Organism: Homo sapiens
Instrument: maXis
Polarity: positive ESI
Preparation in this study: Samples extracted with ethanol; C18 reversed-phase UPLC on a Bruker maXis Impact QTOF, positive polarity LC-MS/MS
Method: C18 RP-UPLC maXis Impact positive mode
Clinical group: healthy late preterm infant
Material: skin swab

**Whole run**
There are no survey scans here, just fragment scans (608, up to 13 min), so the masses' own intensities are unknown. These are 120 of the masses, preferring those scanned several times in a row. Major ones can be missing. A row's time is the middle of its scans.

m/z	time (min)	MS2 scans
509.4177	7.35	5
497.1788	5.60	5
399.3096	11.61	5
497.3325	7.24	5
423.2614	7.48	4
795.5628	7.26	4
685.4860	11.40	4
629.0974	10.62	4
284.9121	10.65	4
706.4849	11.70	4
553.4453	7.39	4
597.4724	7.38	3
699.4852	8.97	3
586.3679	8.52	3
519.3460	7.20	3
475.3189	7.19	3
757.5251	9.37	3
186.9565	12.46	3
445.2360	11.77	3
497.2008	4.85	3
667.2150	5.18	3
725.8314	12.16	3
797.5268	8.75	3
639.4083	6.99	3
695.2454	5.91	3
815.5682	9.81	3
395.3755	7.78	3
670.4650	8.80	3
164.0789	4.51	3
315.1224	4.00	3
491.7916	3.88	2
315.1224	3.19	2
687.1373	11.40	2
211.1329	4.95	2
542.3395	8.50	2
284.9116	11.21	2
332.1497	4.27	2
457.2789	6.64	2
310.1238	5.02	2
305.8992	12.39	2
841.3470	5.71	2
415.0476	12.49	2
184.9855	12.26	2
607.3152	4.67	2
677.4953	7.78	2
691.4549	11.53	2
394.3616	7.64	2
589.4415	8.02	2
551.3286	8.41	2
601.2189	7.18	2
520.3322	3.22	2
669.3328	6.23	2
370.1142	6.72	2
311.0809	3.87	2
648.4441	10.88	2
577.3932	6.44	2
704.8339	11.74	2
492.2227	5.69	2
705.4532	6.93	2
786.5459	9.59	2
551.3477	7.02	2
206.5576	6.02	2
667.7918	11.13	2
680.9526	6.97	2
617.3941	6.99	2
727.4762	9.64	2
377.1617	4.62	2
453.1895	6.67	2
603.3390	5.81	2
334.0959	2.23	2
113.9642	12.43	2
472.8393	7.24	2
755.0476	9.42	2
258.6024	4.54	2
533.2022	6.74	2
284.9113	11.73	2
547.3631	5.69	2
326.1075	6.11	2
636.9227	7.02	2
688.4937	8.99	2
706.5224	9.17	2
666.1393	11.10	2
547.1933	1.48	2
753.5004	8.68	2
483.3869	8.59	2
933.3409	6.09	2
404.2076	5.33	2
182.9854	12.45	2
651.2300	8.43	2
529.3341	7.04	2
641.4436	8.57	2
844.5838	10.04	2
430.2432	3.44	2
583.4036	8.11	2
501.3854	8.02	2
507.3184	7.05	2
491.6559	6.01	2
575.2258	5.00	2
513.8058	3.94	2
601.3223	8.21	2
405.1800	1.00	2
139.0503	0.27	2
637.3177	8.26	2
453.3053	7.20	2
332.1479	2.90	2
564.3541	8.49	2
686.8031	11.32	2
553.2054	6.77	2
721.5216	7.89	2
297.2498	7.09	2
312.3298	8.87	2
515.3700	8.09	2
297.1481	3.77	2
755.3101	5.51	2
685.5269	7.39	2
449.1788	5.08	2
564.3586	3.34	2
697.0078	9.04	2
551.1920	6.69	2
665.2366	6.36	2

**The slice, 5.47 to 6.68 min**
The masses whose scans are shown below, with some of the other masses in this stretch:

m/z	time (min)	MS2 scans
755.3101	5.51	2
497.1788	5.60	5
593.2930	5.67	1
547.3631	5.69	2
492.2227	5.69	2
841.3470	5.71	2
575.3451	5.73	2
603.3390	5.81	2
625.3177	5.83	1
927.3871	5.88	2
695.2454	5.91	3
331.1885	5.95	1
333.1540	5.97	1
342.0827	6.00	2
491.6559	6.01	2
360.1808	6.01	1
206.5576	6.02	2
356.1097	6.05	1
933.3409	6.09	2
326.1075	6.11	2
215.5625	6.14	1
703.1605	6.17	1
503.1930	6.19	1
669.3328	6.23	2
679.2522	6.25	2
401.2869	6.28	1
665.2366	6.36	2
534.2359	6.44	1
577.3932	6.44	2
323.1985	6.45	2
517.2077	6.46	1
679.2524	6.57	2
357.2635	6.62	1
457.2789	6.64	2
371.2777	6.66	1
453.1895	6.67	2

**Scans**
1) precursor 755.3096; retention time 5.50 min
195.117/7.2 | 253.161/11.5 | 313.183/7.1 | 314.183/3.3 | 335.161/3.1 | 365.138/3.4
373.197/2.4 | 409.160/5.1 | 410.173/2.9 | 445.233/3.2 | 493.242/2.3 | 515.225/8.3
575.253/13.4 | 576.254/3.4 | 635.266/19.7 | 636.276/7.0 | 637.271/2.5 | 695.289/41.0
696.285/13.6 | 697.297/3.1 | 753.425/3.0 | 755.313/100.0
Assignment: Best ion formula, uncertain: C34H52NaO17+. (p = 0.67).
Annotated peaks: m/z 195.117 C15H15+ | m/z 253.161 C18H21O+ | m/z 445.233 C18H37O12+ | m/z 515.225 C26H36NaO9+ | m/z 695.289 C32H48NaO15+ (C2H4O2 lost) | m/z 697.297 C32H50NaO15+ (C2H2O2 lost) | m/z 755.313 precursor

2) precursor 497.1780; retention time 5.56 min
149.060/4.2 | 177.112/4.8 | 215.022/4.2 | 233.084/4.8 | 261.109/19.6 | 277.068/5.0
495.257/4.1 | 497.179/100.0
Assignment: C25H30NaO9+; most likely C25H30O9 as [M+Na]+. No structure assigned. A better scan would help confirm this. (p = 0.87).
Annotated peaks: m/z 149.060 C9H9O2+ | m/z 177.112 C8H17O4+ | m/z 233.084 C13H13O4+ | m/z 497.179 precursor

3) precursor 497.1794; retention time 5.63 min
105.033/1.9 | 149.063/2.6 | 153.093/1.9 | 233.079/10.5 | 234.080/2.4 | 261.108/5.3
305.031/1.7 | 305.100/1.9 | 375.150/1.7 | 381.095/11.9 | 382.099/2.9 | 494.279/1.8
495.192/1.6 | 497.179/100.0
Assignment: C25H30NaO9+; most likely C25H30O9 as [M+Na]+. No structure assigned. (p = 0.89).
Annotated peaks: m/z 261.108 C13H18NaO4+ | m/z 305.031 C14H9O8+ (C11H21NaO lost) | m/z 381.095 C19H18NaO7+ (C6H12O2 lost) | m/z 497.179 precursor

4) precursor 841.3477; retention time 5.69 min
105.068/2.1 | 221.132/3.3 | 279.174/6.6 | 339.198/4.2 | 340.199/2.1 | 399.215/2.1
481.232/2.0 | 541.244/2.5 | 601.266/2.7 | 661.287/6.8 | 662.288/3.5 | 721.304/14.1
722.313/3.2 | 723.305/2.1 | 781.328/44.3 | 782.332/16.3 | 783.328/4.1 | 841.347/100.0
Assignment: Mass differences fit C2H4O2 to 781.328, C6H12O6 to 661.287.

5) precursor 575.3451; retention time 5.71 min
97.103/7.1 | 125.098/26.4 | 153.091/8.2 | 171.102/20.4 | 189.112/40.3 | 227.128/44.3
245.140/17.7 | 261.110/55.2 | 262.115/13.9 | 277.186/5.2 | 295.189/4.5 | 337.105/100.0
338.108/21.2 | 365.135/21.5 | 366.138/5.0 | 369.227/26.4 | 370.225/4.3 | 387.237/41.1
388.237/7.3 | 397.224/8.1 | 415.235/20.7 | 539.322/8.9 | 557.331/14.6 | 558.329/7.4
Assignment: Best ion formula, uncertain: C29H51O11+. (p = 0.69).
Annotated peaks: m/z 97.103 C7H13+ | m/z 125.098 C8H13O+ | m/z 153.091 C9H13O2+ | m/z 171.102 C9H15O3+ | m/z 189.112 C9H17O4+ | m/z 227.128 C12H19O4+ | m/z 245.140 C12H21O5+ | m/z 261.110 C15H17O4+ | m/z 295.189 C17H27O4+ | m/z 369.227 C20H33O6+ | m/z 387.237 C20H35O7+ (C9H16O4 lost) | m/z 397.224 C21H33O7+ (C8H18O4 lost) | m/z 415.235 C21H35O8+ (C8H16O3 lost) | m/z 539.322 C29H47O9+ (2 H2O lost) | m/z 557.331 C29H49O10+ (H2O lost)

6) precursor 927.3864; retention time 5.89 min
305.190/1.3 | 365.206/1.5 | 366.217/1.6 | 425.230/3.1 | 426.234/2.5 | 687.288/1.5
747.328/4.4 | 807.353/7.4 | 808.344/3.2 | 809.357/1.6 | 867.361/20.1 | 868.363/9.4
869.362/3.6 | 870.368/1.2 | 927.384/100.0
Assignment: Mass differences fit C2H4O2 to 867.361, C6H12O6 to 747.328.

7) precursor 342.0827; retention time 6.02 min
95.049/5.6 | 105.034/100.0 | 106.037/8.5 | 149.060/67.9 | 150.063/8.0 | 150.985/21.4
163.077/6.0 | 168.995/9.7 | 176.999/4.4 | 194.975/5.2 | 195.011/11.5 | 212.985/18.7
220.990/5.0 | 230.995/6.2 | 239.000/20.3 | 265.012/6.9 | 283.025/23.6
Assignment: Probably not a sample metabolite as such: calcium adduct ion, CaC17H19N2OCl+. (p = 0.55)

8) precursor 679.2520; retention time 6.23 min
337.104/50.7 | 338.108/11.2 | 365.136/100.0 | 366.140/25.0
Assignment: C38H40NaO10+; most likely C19H20O5 as [2M+Na]+. No structure assigned. Another ion of the same compound would help confirm this. (p = 0.80)

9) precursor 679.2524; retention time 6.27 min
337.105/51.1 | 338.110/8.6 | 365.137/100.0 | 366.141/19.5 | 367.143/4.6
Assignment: C38H40NaO10+; most likely C19H20O5 as [2M+Na]+. No structure assigned. Another ion of the same compound would help confirm this. (p = 0.80)

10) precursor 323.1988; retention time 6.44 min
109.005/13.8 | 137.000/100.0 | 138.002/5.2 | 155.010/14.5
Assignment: [M+H]+ of C15H31O5P, probably butyl 3-dibutoxyphosphorylpropanoate, CCCCOC(=O)CCP(=O)(OCCCC)OCCCC. (p = 0.72).
Possible structures for C15H31O5P [M+H]+ (probability): 0.72 butyl 3-dibutoxyphosphorylpropanoate, CCCCOC(=O)CCP(=O)(OCCCC)OCCCC | 0.28 not listed
Annotated peaks: m/z 109.005 C2H6O3P+ | m/z 137.000 C3H6O4P+ (C12H26O lost) | m/z 155.010 C3H8O5P+ (C12H24 lost)

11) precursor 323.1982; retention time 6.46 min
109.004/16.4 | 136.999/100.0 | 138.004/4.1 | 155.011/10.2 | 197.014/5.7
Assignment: [M+H]+ of C15H31O5P, probably butyl 3-dibutoxyphosphorylpropanoate, CCCCOC(=O)CCP(=O)(OCCCC)OCCCC. (p = 0.71).
Possible structures for C15H31O5P [M+H]+ (probability): 0.71 butyl 3-dibutoxyphosphorylpropanoate, CCCCOC(=O)CCP(=O)(OCCCC)OCCCC | 0.29 not listed
Annotated peaks: m/z 109.004 C2H6O3P+ | m/z 136.999 C3H6O4P+ (C12H26O lost)

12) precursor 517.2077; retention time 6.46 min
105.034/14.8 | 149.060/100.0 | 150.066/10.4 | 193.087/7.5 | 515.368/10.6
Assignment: Best ion formula, uncertain: C27H33O10+. Another ion of the same compound would help confirm this. (p = 0.89).
Annotated peaks: m/z 105.034 C7H5O+ | m/z 149.060 C9H9O2+ | m/z 193.087 C11H13O3+

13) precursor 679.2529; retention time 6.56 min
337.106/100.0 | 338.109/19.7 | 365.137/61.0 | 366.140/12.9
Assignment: Best ion formula, uncertain: C38H40NaO10+. Another ion of the same compound would help confirm this. (p = 0.72)

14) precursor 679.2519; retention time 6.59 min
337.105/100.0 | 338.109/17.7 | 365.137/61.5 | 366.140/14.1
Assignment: Best ion formula, uncertain: C38H40NaO10+. Another ion of the same compound would help confirm this. (p = 0.69)

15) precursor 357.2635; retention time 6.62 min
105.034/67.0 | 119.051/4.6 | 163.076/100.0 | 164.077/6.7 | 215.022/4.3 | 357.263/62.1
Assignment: Candidate ion formulas, none certain: C20H37O5+, score 0.63. The first would be C20H36O5 as [M+H]+. If C20H37O5+: assigned product ions: 163.076 C10H11O2+, 119.051 C8H7O+, 105.034 C7H5O+.

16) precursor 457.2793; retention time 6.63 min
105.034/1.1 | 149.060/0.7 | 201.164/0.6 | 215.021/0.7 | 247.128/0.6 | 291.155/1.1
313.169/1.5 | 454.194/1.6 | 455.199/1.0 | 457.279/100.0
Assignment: Best ion formula, uncertain: C22H42NaO8+. A better scan would help confirm this.

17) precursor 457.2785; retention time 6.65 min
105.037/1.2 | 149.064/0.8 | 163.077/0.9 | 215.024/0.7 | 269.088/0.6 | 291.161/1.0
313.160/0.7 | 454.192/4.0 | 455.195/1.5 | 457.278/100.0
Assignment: Best ion formula, uncertain: C22H42NaO8+.

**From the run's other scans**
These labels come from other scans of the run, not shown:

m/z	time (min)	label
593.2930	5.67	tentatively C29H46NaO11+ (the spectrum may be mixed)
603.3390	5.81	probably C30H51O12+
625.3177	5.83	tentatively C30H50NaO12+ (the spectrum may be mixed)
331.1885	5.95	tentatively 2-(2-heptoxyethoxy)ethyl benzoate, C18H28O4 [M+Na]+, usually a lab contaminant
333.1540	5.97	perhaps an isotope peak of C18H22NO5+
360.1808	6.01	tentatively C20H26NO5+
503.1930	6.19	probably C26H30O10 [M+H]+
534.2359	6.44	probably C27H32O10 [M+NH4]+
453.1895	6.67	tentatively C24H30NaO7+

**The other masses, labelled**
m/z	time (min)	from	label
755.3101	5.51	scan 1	tentatively C34H52NaO17+
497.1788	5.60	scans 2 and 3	probably C25H30O9 [M+Na]+
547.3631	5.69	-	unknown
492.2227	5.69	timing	probably [M+NH4]+ of the molecule that gives 497.1788 (C25H30O9)
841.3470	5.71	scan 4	unknown
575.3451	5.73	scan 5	tentatively C29H51O11+
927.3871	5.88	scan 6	unknown
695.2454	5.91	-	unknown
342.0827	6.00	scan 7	probably a calcium adduct ion
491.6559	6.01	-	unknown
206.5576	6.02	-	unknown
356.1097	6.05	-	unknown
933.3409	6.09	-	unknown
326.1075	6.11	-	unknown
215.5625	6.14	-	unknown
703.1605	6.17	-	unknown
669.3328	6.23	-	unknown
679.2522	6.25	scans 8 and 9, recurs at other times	probably C19H20O5 [2M+Na]+ (perhaps background, or a peak's tail)
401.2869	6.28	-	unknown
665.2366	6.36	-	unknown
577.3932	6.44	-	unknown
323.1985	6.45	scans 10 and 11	likely butyl 3-dibutoxyphosphorylpropanoate, C15H31O5P [M+H]+, usually a lab contaminant
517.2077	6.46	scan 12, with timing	probably [M+H]+ of the molecule that gives 534.2359 (C27H32O10)
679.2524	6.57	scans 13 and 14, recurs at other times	tentatively C38H40NaO10+ (perhaps background, or a peak's tail)
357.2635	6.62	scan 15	unknown
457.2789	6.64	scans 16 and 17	tentatively C22H42NaO8+
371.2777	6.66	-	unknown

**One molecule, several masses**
- At 5.60 min, 2 masses probably come from one molecule, C25H30O9: 497.1788 [M+Na]+ and 492.2227 [M+NH4]+.
- At 6.44 min, 2 masses probably come from one molecule, C27H32O10: 534.2359 [M+NH4]+ and 517.2077 [M+H]+.